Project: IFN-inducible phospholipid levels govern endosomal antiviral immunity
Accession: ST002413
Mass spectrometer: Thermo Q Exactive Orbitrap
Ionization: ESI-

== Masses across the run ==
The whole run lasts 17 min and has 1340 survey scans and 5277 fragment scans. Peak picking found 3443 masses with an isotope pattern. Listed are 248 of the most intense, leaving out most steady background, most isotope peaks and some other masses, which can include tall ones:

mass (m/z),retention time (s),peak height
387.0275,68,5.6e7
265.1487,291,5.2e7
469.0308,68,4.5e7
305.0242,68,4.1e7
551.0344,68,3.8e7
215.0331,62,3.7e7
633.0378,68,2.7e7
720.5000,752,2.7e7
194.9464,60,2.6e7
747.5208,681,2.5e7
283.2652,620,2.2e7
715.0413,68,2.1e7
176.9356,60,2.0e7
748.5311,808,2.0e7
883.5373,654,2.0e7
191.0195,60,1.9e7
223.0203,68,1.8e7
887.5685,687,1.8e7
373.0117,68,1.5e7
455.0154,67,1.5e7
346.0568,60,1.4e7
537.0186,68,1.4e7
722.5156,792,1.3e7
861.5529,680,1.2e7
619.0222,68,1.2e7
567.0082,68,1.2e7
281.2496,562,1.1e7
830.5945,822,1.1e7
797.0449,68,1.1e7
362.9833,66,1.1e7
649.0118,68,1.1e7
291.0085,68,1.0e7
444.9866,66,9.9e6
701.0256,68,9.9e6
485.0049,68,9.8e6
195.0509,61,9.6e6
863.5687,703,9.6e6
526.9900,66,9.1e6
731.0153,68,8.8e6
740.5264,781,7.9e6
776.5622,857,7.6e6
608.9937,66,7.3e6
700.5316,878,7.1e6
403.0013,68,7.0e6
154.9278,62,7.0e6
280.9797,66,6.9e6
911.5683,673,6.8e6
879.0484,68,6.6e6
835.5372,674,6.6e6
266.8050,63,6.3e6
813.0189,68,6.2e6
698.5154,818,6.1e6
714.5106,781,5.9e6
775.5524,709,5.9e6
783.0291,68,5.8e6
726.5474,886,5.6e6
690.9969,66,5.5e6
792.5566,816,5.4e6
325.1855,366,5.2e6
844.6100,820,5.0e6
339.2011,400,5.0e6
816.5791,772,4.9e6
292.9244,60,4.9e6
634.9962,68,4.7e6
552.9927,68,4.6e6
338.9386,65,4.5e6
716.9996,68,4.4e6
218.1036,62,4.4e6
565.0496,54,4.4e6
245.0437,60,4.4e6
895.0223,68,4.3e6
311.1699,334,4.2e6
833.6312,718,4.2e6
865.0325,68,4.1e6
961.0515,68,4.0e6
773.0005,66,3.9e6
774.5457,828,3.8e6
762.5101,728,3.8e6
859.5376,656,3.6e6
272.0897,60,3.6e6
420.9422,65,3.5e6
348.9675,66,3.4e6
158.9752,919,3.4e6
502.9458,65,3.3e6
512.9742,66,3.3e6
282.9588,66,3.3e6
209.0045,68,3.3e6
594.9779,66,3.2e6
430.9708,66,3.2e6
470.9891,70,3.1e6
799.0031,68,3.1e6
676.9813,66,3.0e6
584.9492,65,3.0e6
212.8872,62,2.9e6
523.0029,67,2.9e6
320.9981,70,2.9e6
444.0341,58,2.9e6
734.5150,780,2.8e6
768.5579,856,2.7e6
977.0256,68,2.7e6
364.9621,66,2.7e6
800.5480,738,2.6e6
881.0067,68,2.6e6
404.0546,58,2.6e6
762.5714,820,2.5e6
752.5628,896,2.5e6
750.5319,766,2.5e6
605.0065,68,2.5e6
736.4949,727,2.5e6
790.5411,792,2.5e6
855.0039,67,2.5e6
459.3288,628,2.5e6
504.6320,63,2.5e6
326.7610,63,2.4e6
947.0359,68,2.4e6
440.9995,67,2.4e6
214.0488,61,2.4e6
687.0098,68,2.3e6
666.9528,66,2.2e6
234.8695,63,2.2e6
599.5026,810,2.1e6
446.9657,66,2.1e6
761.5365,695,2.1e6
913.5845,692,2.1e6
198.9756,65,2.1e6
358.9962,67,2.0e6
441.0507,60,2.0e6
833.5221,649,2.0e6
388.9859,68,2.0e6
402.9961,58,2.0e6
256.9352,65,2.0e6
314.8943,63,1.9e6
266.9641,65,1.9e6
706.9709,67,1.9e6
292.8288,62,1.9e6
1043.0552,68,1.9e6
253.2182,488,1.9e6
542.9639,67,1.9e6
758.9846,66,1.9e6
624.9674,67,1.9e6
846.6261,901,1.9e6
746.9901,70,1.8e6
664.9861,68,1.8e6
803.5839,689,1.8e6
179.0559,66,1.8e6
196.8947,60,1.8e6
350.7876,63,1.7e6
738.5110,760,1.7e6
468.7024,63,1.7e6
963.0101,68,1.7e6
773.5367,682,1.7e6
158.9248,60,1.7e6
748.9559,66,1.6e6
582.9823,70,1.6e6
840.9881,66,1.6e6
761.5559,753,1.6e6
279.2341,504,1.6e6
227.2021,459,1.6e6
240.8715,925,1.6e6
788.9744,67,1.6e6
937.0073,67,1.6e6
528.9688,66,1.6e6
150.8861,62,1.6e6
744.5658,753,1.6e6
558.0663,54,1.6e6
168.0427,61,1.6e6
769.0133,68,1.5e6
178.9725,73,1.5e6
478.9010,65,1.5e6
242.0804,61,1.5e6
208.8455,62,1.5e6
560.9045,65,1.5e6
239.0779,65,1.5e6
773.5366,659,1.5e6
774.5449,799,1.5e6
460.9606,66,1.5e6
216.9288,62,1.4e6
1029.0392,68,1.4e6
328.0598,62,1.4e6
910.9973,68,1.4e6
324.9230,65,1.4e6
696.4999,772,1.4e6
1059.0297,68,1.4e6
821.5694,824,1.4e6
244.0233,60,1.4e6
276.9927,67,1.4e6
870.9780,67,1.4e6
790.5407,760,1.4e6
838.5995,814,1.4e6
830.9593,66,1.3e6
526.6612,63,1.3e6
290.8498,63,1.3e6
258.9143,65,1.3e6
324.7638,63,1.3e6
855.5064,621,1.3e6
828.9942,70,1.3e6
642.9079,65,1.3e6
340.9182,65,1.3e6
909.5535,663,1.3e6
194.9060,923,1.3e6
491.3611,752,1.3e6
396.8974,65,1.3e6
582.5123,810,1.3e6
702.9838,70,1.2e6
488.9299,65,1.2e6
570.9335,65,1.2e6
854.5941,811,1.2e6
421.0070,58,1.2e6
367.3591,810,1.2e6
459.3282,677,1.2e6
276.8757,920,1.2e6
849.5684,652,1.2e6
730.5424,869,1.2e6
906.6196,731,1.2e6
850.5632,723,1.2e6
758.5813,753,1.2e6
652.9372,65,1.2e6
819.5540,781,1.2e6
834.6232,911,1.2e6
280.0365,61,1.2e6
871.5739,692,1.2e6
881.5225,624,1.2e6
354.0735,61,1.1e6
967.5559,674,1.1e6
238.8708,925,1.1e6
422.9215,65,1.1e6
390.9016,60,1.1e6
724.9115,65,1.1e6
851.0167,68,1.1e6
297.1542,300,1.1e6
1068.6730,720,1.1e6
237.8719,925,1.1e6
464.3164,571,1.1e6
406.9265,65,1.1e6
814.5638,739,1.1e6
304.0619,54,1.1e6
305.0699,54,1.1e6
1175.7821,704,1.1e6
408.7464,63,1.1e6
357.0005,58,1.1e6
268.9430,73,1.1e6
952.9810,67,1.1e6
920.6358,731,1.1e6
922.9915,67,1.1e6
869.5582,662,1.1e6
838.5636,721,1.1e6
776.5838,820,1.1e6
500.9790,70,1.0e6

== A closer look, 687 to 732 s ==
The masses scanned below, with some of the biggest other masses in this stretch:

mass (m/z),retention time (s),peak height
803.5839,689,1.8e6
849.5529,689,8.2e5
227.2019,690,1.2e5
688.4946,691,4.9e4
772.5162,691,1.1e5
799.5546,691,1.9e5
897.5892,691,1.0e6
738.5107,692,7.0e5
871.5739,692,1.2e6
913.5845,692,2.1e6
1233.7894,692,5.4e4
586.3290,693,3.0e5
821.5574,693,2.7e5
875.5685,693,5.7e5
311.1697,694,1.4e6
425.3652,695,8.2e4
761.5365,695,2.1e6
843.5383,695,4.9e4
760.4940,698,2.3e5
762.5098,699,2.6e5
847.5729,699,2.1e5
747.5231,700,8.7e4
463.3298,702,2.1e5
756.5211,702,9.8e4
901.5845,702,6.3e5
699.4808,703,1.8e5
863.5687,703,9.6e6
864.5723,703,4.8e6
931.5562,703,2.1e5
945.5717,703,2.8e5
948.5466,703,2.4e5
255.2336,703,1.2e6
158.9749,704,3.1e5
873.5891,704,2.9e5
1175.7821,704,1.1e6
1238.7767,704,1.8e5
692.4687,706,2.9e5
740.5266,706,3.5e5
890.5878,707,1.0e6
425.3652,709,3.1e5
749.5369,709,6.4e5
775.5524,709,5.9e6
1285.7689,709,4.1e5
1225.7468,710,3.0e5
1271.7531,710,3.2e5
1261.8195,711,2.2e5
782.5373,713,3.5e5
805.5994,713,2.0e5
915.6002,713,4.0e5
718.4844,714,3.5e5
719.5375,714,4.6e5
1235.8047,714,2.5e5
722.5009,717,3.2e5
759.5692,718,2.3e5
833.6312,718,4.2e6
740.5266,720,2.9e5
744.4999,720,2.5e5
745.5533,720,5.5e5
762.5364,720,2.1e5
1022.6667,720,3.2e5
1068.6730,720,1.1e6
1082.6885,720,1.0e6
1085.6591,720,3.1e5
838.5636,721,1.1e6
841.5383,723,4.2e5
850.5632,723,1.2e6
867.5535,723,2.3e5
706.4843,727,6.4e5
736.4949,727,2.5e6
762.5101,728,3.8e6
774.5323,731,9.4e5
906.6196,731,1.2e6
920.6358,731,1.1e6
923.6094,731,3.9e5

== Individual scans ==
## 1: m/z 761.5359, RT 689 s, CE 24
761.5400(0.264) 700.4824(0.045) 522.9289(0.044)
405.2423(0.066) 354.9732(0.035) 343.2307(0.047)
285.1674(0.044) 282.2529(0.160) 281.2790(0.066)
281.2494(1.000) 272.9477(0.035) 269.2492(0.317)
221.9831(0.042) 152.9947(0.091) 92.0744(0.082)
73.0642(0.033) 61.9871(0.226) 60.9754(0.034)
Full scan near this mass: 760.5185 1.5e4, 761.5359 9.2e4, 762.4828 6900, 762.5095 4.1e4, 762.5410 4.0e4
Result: The fragments point to phosphatidylglycerol (or its isomer BMP): PG 17:0_18:1, C41H79O10P, [M-H]-. Double-bond positions are not determined.
Peak formulas, by exact mass: 761.5400: C41H78O10P- (precursor); 405.2423: C20H38O6P-; 281.2494: C18H33O2-; 269.2492: C17H33O2-

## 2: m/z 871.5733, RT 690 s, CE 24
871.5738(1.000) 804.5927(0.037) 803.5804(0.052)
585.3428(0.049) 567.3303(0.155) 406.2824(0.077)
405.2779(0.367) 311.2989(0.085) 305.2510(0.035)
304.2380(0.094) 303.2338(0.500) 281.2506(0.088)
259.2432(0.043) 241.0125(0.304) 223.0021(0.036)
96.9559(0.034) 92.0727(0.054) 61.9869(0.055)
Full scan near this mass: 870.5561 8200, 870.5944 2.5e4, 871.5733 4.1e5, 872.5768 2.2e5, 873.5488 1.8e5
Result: Ion formula C47H84O12P-; adduct and structure open. Estimated probability 1.00. Class: Glycerophospholipids.
Peak formulas, by exact mass: 871.5738: C47H84O12P- (precursor); 585.3428: C27H54O11P-; 567.3303: C27H52O10P-; 405.2779: C21H42O5P-; 303.2338: C20H31O2-; 259.2432: C19H31-; 241.0125: C6H10O8P-; 223.0021: C6H8O7P-

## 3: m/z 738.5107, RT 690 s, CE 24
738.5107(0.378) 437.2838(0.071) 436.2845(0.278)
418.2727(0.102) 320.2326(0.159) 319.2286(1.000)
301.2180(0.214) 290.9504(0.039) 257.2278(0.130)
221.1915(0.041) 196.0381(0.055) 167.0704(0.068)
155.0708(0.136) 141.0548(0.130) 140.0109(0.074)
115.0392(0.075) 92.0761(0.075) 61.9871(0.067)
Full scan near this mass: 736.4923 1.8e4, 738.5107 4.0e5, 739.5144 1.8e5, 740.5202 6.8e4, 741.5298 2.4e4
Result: Ion formula C41H73NO8P-; adduct and structure open. Estimated probability 1.00. Class: Glycerophospholipids.
Peak formulas, by exact mass: 738.5107: C41H73NO8P- (precursor); 437.2838: C25H42O4P-; 436.2845: C21H43NO6P-; 418.2727: C21H41NO5P-; 319.2286: C20H31O3-; 301.2180: C20H29O2-; 257.2278: C19H29-; 221.1915: C15H25O-; 196.0381: C5H11NO5P-; 155.0708: C8H11O3-

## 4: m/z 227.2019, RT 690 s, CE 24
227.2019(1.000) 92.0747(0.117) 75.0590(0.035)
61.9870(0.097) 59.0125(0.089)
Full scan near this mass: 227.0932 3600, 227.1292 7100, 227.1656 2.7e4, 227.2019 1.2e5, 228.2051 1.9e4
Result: Best ion formula, uncertain: C14H27O2-. Possibly formed in the source.

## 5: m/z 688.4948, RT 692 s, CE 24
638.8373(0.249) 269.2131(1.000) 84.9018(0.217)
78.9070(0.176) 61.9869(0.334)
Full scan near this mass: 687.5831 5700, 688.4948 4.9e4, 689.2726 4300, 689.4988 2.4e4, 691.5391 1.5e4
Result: Best ion formula, uncertain: C37H71NO8P-. Estimated probability 0.60.
Peak formulas, by exact mass: 269.2131: C16H29O3-

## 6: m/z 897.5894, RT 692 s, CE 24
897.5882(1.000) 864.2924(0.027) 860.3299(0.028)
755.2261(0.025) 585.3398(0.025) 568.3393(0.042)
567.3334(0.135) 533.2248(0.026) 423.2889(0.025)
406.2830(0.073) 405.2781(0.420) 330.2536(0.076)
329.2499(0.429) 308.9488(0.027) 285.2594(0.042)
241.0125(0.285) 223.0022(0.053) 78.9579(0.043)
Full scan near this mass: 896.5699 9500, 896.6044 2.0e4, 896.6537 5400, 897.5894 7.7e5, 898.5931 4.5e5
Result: Ion formula C49H86O12P-; adduct and structure open. Estimated probability 1.00. Class: Glycerophospholipids.
Peak formulas, by exact mass: 897.5882: C49H86O12P- (precursor); 423.2889: C21H44O6P-; 405.2781: C21H42O5P-; 329.2499: C22H33O2-; 285.2594: C21H33-; 241.0125: C6H10O8P-; 223.0022: C6H8O7P-

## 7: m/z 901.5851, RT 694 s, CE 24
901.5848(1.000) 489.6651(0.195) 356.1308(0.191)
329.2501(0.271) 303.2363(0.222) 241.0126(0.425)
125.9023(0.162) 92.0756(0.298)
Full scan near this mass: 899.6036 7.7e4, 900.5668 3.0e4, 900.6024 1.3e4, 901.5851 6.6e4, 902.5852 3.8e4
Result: Likely formula C48H87O13P ([M-H]-, ion C48H86O13P-). Estimated probability 0.92. Class: Glycerophospholipids. A better scan would help confirm this.
Peak formulas, by exact mass: 901.5848: C48H86O13P- (precursor); 329.2501: C22H33O2-; 241.0126: C6H10O8P-

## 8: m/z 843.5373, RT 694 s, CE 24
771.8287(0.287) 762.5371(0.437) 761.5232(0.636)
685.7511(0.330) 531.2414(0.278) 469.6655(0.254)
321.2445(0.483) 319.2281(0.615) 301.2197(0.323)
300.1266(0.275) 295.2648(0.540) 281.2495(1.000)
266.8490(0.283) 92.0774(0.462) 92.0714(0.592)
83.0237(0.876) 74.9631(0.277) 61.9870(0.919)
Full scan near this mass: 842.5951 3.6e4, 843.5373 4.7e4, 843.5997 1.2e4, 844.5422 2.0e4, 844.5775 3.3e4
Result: Best ion formula, uncertain: C43H81NaO12P-. This ion alone may not settle the call.

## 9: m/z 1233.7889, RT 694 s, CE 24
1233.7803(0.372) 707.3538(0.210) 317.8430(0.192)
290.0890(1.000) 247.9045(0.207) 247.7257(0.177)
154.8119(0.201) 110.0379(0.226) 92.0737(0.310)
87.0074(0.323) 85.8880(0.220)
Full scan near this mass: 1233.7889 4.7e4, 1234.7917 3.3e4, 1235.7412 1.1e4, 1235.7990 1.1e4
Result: Likely formula C63H114N2O21 ([M-H]-, ion C63H113N2O21-).

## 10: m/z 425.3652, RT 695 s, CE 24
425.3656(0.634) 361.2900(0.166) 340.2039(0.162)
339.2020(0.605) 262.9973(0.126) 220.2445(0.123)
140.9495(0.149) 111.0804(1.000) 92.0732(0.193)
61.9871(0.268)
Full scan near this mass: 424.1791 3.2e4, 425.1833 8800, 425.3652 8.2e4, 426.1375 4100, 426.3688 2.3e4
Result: Best ion formula, uncertain: C26H49O4-. A better scan would help confirm this. Much of the strong signal is not assigned to this ion.

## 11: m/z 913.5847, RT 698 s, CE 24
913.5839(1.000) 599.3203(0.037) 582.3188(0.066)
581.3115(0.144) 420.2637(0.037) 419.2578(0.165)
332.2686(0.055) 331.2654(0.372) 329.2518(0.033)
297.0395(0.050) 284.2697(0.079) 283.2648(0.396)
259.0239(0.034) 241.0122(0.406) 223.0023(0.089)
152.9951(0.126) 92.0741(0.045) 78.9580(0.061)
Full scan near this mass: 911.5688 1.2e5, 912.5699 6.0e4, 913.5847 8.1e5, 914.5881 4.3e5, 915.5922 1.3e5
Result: Fragments are those of a phosphatidylinositol. Mass fits PI 18:0_22:4, C49H87O13P, as [M-H]-. Double-bond positions are not determined.
Peak formulas, by exact mass: 913.5839: C49H86O13P- (precursor); 599.3203: C27H52O12P-; 581.3115: C27H50O11P-; 419.2578: C21H40O6P-; 331.2654: C22H35O2-; 297.0395: C9H14O9P-; 283.2648: C18H35O2-; 259.0239: C6H12O9P-; 241.0122: C6H10O8P-; 223.0023: C6H8O7P-

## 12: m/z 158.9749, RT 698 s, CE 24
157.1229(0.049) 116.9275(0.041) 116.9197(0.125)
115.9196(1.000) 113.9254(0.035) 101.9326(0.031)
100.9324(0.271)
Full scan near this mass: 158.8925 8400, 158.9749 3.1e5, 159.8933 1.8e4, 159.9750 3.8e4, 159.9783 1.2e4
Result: Reads as inorganic or metal-containing ion. Estimated probability 0.80.

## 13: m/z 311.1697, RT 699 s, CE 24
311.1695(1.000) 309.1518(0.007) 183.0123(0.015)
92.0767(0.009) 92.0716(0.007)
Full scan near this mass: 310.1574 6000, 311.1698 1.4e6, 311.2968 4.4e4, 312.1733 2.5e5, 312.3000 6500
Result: Likely formula C17H28O3S ([M-H]-, ion C17H27O3S-).

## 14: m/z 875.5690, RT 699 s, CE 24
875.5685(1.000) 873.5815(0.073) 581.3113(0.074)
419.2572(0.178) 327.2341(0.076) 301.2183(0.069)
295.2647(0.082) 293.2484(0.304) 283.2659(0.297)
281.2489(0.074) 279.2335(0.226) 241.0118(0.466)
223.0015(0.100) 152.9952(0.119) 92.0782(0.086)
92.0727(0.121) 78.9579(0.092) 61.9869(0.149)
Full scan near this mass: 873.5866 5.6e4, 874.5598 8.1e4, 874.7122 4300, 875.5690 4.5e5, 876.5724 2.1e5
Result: Level 3: PI 18:0_19:2 | C46H85O13P | [M-H]-.
Peak formulas, by exact mass: 875.5685: C46H84O13P- (precursor); 581.3113: C27H50O11P-; 419.2572: C21H40O6P-; 327.2341: C22H31O2-; 301.2183: C20H29O2-; 295.2647: C19H35O2-; 293.2484: C19H33O2-; 281.2489: C18H33O2-; 279.2335: C18H31O2-; 241.0118: C6H10O8P-; 223.0015: C6H8O7P-; 152.9952: C3H6O5P-

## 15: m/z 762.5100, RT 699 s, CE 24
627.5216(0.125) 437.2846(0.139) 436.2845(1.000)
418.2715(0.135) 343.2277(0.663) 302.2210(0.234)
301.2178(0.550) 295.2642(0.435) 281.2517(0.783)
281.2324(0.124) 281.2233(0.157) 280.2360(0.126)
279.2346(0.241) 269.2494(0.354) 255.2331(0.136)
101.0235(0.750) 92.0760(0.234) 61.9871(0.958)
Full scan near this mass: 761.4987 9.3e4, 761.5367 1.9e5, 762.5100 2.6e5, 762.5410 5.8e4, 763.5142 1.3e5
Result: Best ion formula, uncertain: C43H73NO8P-. Estimated probability 0.57.
Peak formulas, by exact mass: 437.2846: C25H42O4P-; 436.2845: C21H43NO6P-; 343.2277: C22H31O3-; 301.2178: C20H29O2-; 295.2642: C19H35O2-; 269.2494: C17H33O2-; 255.2331: C16H31O2-

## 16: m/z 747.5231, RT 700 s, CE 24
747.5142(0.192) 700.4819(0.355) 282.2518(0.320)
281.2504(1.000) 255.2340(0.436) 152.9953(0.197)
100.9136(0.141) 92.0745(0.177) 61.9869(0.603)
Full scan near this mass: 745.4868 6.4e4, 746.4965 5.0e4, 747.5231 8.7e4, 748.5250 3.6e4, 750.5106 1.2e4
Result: PG 16:0_18:1, C40H77O10P, [M-H]-; phosphatidylglycerol (or its isomer BMP) by its class-specific fragments. Chain lengths come from the fragments; sn-positions and double-bond positions are open.
Peak formulas, by exact mass: 747.5142: C40H76O10P- (precursor); 255.2340: C16H31O2-; 152.9953: C3H6O5P-

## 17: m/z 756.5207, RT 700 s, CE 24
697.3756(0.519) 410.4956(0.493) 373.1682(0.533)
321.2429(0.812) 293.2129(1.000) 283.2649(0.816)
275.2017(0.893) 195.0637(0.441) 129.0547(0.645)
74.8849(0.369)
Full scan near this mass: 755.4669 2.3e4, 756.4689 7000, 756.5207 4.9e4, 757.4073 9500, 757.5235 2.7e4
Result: Likely the lipid PE 36:3;O (C41H76NO9P, [M-H]-).

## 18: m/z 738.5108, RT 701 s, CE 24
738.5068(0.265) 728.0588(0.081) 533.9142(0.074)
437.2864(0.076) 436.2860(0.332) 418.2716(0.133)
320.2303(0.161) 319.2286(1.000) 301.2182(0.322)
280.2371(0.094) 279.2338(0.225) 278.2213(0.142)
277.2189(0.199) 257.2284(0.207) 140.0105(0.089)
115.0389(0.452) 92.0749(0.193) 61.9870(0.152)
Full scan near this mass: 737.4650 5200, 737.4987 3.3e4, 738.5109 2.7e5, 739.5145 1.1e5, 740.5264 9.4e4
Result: Ion formula C41H73NO8P-; adduct and structure open. Estimated probability 0.99. Class: Glycerophospholipids.
Peak formulas, by exact mass: 738.5068: C41H73NO8P- (precursor); 319.2286: C20H31O3-; 301.2182: C20H29O2-; 279.2338: C18H31O2-; 257.2284: C19H29-

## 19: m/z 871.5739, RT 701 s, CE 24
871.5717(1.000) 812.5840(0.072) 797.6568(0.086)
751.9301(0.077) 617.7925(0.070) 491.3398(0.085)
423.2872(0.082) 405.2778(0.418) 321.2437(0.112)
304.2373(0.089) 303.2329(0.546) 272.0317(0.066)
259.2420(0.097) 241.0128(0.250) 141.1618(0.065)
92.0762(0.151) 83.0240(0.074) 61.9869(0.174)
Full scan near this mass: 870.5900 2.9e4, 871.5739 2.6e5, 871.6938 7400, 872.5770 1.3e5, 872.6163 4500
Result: Ion formula C47H84O12P-; adduct and structure open. Estimated probability 0.96. Class: Glycerophospholipids.
Peak formulas, by exact mass: 871.5717: C47H84O12P- (precursor); 491.3398: C29H47O6-; 405.2778: C21H42O5P-; 321.2437: C20H33O3-; 303.2329: C20H31O2-; 241.0128: C6H10O8P-

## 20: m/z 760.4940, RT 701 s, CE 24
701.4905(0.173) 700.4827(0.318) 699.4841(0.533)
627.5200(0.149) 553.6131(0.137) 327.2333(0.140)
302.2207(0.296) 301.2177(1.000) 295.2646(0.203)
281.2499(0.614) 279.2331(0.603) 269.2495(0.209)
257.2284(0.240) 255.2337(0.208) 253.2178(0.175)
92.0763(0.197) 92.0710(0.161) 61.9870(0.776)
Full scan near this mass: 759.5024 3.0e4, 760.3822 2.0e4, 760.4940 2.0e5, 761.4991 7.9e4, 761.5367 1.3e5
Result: Ion formula C41H72NNaO8P-; adduct and structure open. Estimated probability 0.92. Class: Glycerophospholipids. This ion alone may not settle the call.
Peak formulas, by exact mass: 327.2333: C22H31O2-; 301.2177: C20H29O2-; 295.2646: C19H35O2-; 281.2499: C18H33O2-; 279.2331: C18H31O2-; 269.2495: C17H33O2-; 257.2284: C19H29-; 255.2337: C16H31O2-; 253.2178: C16H29O2-; 92.0710: C3H10NO2-

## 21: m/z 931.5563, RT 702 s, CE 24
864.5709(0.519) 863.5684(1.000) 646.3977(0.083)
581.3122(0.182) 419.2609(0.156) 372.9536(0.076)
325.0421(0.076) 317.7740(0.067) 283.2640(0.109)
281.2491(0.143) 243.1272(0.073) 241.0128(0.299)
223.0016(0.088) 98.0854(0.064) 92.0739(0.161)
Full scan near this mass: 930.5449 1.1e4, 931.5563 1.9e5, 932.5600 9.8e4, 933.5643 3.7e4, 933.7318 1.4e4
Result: Ion formula C46H85NaO15P-; adduct and structure open. Estimated probability 0.98. Class: Glycerophospholipids. This ion alone may not settle the call.
Peak formulas, by exact mass: 863.5684: C45H84O13P- (CHNaO2 lost); 581.3122: C27H50O11P-; 419.2609: C28H35O3-; 283.2640: C18H35O2-; 281.2491: C18H33O2-

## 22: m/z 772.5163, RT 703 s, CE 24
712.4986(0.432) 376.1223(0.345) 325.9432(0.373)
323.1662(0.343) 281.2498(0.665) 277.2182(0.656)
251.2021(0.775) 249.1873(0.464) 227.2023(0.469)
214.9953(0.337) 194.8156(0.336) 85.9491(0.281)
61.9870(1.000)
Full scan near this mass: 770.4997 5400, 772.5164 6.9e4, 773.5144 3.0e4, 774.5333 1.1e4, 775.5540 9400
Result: Ion formula C41H75NO10P-; adduct and structure open. Estimated probability 1.00. Class: Glycerophospholipids.
Peak formulas, by exact mass: 323.1662: C21H23O3-; 281.2498: C18H33O2-; 277.2182: C18H29O2-; 251.2021: C16H27O2-; 249.1873: C16H25O2-; 227.2023: C14H27O2-

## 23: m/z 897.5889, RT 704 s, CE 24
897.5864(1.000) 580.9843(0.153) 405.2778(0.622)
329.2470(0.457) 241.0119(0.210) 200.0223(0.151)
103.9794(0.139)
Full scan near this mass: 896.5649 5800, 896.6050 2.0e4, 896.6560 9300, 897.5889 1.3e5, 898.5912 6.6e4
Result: Ion formula C49H86O12P-; adduct and structure open. A better scan would help confirm this.

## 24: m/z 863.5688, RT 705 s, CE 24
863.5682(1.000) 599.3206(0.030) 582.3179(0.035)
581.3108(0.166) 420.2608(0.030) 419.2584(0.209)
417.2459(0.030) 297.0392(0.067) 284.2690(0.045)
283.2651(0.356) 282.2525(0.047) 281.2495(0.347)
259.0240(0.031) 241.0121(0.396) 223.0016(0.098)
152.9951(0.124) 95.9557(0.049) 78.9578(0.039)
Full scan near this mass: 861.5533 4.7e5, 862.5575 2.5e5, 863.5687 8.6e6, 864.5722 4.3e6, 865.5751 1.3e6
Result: The fragments point to phosphatidylinositol: PI 18:0_18:1, C45H85O13P, [M-H]-.
Peak formulas, by exact mass: 863.5682: C45H84O13P- (precursor); 599.3206: C27H52O12P-; 581.3108: C27H50O11P-; 419.2584: C21H40O6P-; 297.0392: C9H14O9P-; 283.2651: C18H35O2-; 281.2495: C18H33O2-; 241.0121: C6H10O8P-; 223.0016: C6H8O7P-

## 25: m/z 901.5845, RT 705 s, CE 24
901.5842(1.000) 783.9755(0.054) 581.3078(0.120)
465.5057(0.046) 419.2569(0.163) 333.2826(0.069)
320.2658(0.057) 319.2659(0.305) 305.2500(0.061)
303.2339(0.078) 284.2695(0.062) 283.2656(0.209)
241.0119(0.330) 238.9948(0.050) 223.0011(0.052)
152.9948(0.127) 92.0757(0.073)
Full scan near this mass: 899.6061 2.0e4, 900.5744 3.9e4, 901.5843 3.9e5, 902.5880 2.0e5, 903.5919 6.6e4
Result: PI 18:0_21:3, C48H87O13P, [M-H]-; phosphatidylinositol by its class-specific fragments. Chain lengths come from the fragments; sn-positions and double-bond positions are open.
Peak formulas, by exact mass: 901.5842: C48H86O13P- (precursor); 465.5057: C32H65O-; 419.2569: C21H40O6P-; 319.2659: C21H35O2-; 305.2500: C20H33O2-; 303.2339: C20H31O2-; 283.2656: C18H35O2-; 241.0119: C6H10O8P-; 223.0011: C6H8O7P-

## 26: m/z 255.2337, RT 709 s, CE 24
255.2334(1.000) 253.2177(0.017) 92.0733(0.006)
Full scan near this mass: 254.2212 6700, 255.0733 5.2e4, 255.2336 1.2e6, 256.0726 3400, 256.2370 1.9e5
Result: Best ion formula, uncertain: C16H31O2-. Possibly formed in the source.

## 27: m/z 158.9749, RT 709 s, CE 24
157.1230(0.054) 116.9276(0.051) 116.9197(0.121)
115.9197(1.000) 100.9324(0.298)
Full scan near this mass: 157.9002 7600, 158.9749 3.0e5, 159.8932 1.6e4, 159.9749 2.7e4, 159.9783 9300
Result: Reads as inorganic or metal-containing ion. Estimated probability 0.80.

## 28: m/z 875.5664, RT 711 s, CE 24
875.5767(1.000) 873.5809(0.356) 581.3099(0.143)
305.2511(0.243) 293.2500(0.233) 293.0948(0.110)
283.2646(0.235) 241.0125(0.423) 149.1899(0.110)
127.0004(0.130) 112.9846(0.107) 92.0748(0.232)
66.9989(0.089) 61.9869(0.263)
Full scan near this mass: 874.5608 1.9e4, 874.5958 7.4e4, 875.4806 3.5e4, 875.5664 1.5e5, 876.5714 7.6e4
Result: Lipid: PI 18:0_19:2 (C46H85O13P, [M-H]-).
Peak formulas, by exact mass: 875.5767: C46H84O13P- (precursor); 581.3099: C27H50O11P-; 293.2500: C19H33O2-; 293.0948: C15H18O4P-; 283.2646: C18H35O2-; 241.0125: C6H10O8P-

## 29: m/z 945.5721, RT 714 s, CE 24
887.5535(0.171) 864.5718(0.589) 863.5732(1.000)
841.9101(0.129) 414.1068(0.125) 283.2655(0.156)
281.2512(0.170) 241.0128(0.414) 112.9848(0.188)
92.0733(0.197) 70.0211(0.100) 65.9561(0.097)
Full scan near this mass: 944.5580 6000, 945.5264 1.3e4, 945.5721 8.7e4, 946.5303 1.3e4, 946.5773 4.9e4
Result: Appears at about the same time as scan 24, and the two masses fit one molecule, C45H85O13P, as [M-H]- there and [M-H+CH3COONa]- here. So this ion is probably C47H87NaO15P-.

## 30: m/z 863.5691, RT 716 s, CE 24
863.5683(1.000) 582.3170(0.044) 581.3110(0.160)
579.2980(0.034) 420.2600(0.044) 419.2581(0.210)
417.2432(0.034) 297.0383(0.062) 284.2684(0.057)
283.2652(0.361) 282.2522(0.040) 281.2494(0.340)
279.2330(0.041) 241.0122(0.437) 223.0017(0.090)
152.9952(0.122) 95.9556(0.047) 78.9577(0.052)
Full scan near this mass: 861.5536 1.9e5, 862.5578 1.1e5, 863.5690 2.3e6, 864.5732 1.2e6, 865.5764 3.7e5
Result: Level 3: PI 18:0_18:1 | C45H85O13P | [M-H]-. Chain lengths come from the fragments; sn-positions and double-bond positions are open.
Peak formulas, by exact mass: 863.5683: C45H84O13P- (precursor); 581.3110: C27H50O11P-; 419.2581: C21H40O6P-; 297.0383: C9H14O9P-; 283.2652: C18H35O2-; 281.2494: C18H33O2-; 279.2330: C18H31O2-; 241.0122: C6H10O8P-; 223.0017: C6H8O7P-; 152.9952: C3H6O5P-

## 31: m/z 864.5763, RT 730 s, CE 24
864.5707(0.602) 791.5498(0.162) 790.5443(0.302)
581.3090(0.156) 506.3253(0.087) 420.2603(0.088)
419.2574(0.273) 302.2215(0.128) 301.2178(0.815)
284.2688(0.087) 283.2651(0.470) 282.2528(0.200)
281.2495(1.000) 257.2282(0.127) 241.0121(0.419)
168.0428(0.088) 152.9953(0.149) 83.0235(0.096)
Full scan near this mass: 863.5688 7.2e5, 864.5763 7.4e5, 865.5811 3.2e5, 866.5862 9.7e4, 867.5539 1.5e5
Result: The fragments point to phosphatidylcholine: PC 18:1_20:5, C46H80NO8P, [M+CH3COO]-. Double-bond positions are not determined.
Peak formulas, by exact mass: 864.5707: C48H83NO10P- (precursor); 791.5498: C45H78NO8P-•; 506.3253: C25H49NO7P-; 419.2574: C21H40O6P-; 301.2178: C20H29O2-; 283.2651: C18H35O2-; 281.2495: C18H33O2-; 257.2282: C19H29-; 241.0121: C6H10O8P-; 168.0428: C4H11NO4P-; 152.9953: C3H6O5P-

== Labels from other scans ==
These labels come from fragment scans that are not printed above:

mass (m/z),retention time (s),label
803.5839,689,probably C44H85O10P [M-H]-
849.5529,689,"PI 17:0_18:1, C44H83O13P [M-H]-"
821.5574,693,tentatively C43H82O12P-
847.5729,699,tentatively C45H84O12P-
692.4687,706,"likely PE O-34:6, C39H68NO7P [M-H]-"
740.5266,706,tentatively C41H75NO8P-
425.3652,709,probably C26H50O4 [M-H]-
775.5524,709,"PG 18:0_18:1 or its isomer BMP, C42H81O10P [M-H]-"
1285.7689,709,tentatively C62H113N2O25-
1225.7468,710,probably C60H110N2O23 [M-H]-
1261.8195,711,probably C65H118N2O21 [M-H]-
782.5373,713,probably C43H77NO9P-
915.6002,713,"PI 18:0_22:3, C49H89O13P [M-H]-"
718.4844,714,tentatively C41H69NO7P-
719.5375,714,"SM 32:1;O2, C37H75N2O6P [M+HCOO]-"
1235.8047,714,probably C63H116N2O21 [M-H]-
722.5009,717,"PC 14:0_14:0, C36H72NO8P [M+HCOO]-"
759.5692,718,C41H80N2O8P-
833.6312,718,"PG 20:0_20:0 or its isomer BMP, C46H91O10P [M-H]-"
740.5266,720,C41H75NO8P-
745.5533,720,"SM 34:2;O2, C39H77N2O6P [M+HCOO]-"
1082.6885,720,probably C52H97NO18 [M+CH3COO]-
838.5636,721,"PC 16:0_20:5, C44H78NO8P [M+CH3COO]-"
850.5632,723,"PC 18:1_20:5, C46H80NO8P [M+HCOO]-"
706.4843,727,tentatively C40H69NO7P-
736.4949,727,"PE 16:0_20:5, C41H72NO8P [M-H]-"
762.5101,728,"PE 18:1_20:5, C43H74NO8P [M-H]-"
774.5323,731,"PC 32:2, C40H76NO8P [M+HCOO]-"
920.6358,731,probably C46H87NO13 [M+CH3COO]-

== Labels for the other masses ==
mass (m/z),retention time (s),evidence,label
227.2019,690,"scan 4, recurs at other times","tentatively C14H27O2- (perhaps background, or a peak's tail)"
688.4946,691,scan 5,tentatively C37H71NO8P-
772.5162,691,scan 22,C41H75NO10P-
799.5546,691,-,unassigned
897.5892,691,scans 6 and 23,C49H86O12P-
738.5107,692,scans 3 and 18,C41H73NO8P-
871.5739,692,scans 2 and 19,C47H84O12P-
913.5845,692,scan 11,"PI 18:0_22:4, C49H87O13P [M-H]-"
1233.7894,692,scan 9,probably C63H114N2O21 [M-H]-
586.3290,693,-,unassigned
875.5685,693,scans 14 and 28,"PI 18:0_19:2, C46H85O13P [M-H]-"
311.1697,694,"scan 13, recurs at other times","probably C17H28O3S [M-H]- (perhaps background, or a peak's tail)"
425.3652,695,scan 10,tentatively C26H49O4- (the spectrum may be mixed)
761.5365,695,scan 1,"PG 17:0_18:1 or its isomer BMP, C41H79O10P [M-H]-"
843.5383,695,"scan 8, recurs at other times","tentatively C43H81NaO12P- (perhaps background, or a peak's tail)"
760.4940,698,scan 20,probably C41H72NNaO8P-
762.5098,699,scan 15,tentatively C43H73NO8P-
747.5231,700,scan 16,"PG 16:0_18:1 or its isomer BMP, C40H77O10P [M-H]-"
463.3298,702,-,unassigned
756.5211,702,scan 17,"likely PE 36:3;O, C41H76NO9P [M-H]-"
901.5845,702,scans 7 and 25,"PI 18:0_21:3, C48H87O13P [M-H]-"
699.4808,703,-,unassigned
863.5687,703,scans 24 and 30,"PI 18:0_18:1, C45H85O13P [M-H]-"
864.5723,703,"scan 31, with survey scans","probably an isotope peak of 863.5687, and not the ion that its scan alone suggests"
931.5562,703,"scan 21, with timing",probably [M-H+HCOONa]- of the molecule that gives 863.5687 (PI 18:0_18:1)
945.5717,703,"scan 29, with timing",probably [M-H+CH3COONa]- of the molecule that gives 863.5687 (PI 18:0_18:1)
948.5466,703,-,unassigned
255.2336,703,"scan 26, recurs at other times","tentatively C16H31O2- (perhaps background, or a peak's tail)"
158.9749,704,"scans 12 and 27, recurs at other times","probably an inorganic or metal-containing ion (perhaps background, or a peak's tail)"
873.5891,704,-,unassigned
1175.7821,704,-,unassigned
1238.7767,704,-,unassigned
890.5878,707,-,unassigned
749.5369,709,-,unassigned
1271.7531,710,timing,probably [M+HCOO]- of the molecule that gives 1225.7468 (C60H110N2O23)
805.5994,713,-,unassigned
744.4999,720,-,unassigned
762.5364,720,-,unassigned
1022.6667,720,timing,probably [M-H]- of the molecule that gives 1082.6885 (C52H97NO18)
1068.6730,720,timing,probably [M+HCOO]- of the molecule that gives 1082.6885 (C52H97NO18)
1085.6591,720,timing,probably [M+NO3]- of the molecule that gives 1082.6885 (C52H97NO18)
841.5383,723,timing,probably [M+NO3]- of the molecule that gives 838.5636 (PC 16:0_20:5)
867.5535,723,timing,probably [M+NO3]- of the molecule that gives 850.5632 (PC 18:1_20:5)
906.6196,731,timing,probably [M+HCOO]- of the molecule that gives 920.6358 (C46H87NO13)
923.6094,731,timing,probably [M+NO3]- of the molecule that gives 920.6358 (C46H87NO13)

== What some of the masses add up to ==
- At 703 s, 3 masses probably come from one molecule, PI 18:0_18:1 (C45H85O13P): 863.5687 [M-H]-, 931.5562 [M-H+HCOONa]- and 945.5717 [M-H+CH3COONa]-.
- At 710 s, 2 masses probably come from one molecule, C60H110N2O23: 1225.7468 [M-H]- and 1271.7531 [M+HCOO]-.
- At 720 s, 4 masses probably come from one molecule, C52H97NO18: 1082.6885 [M+CH3COO]-, 1022.6667 [M-H]-, 1068.6730 [M+HCOO]- and 1085.6591 [M+NO3]-.
- At 721 s, 2 masses probably come from one molecule, PC 16:0_20:5 (C44H78NO8P): 838.5636 [M+CH3COO]- and 841.5383 [M+NO3]-.
- At 723 s, 2 masses probably come from one molecule, PC 18:1_20:5 (C46H80NO8P): 850.5632 [M+HCOO]- and 867.5535 [M+NO3]-.
- At 731 s, 3 masses probably come from one molecule, C46H87NO13: 920.6358 [M+CH3COO]-, 906.6196 [M+HCOO]- and 923.6094 [M+NO3]-.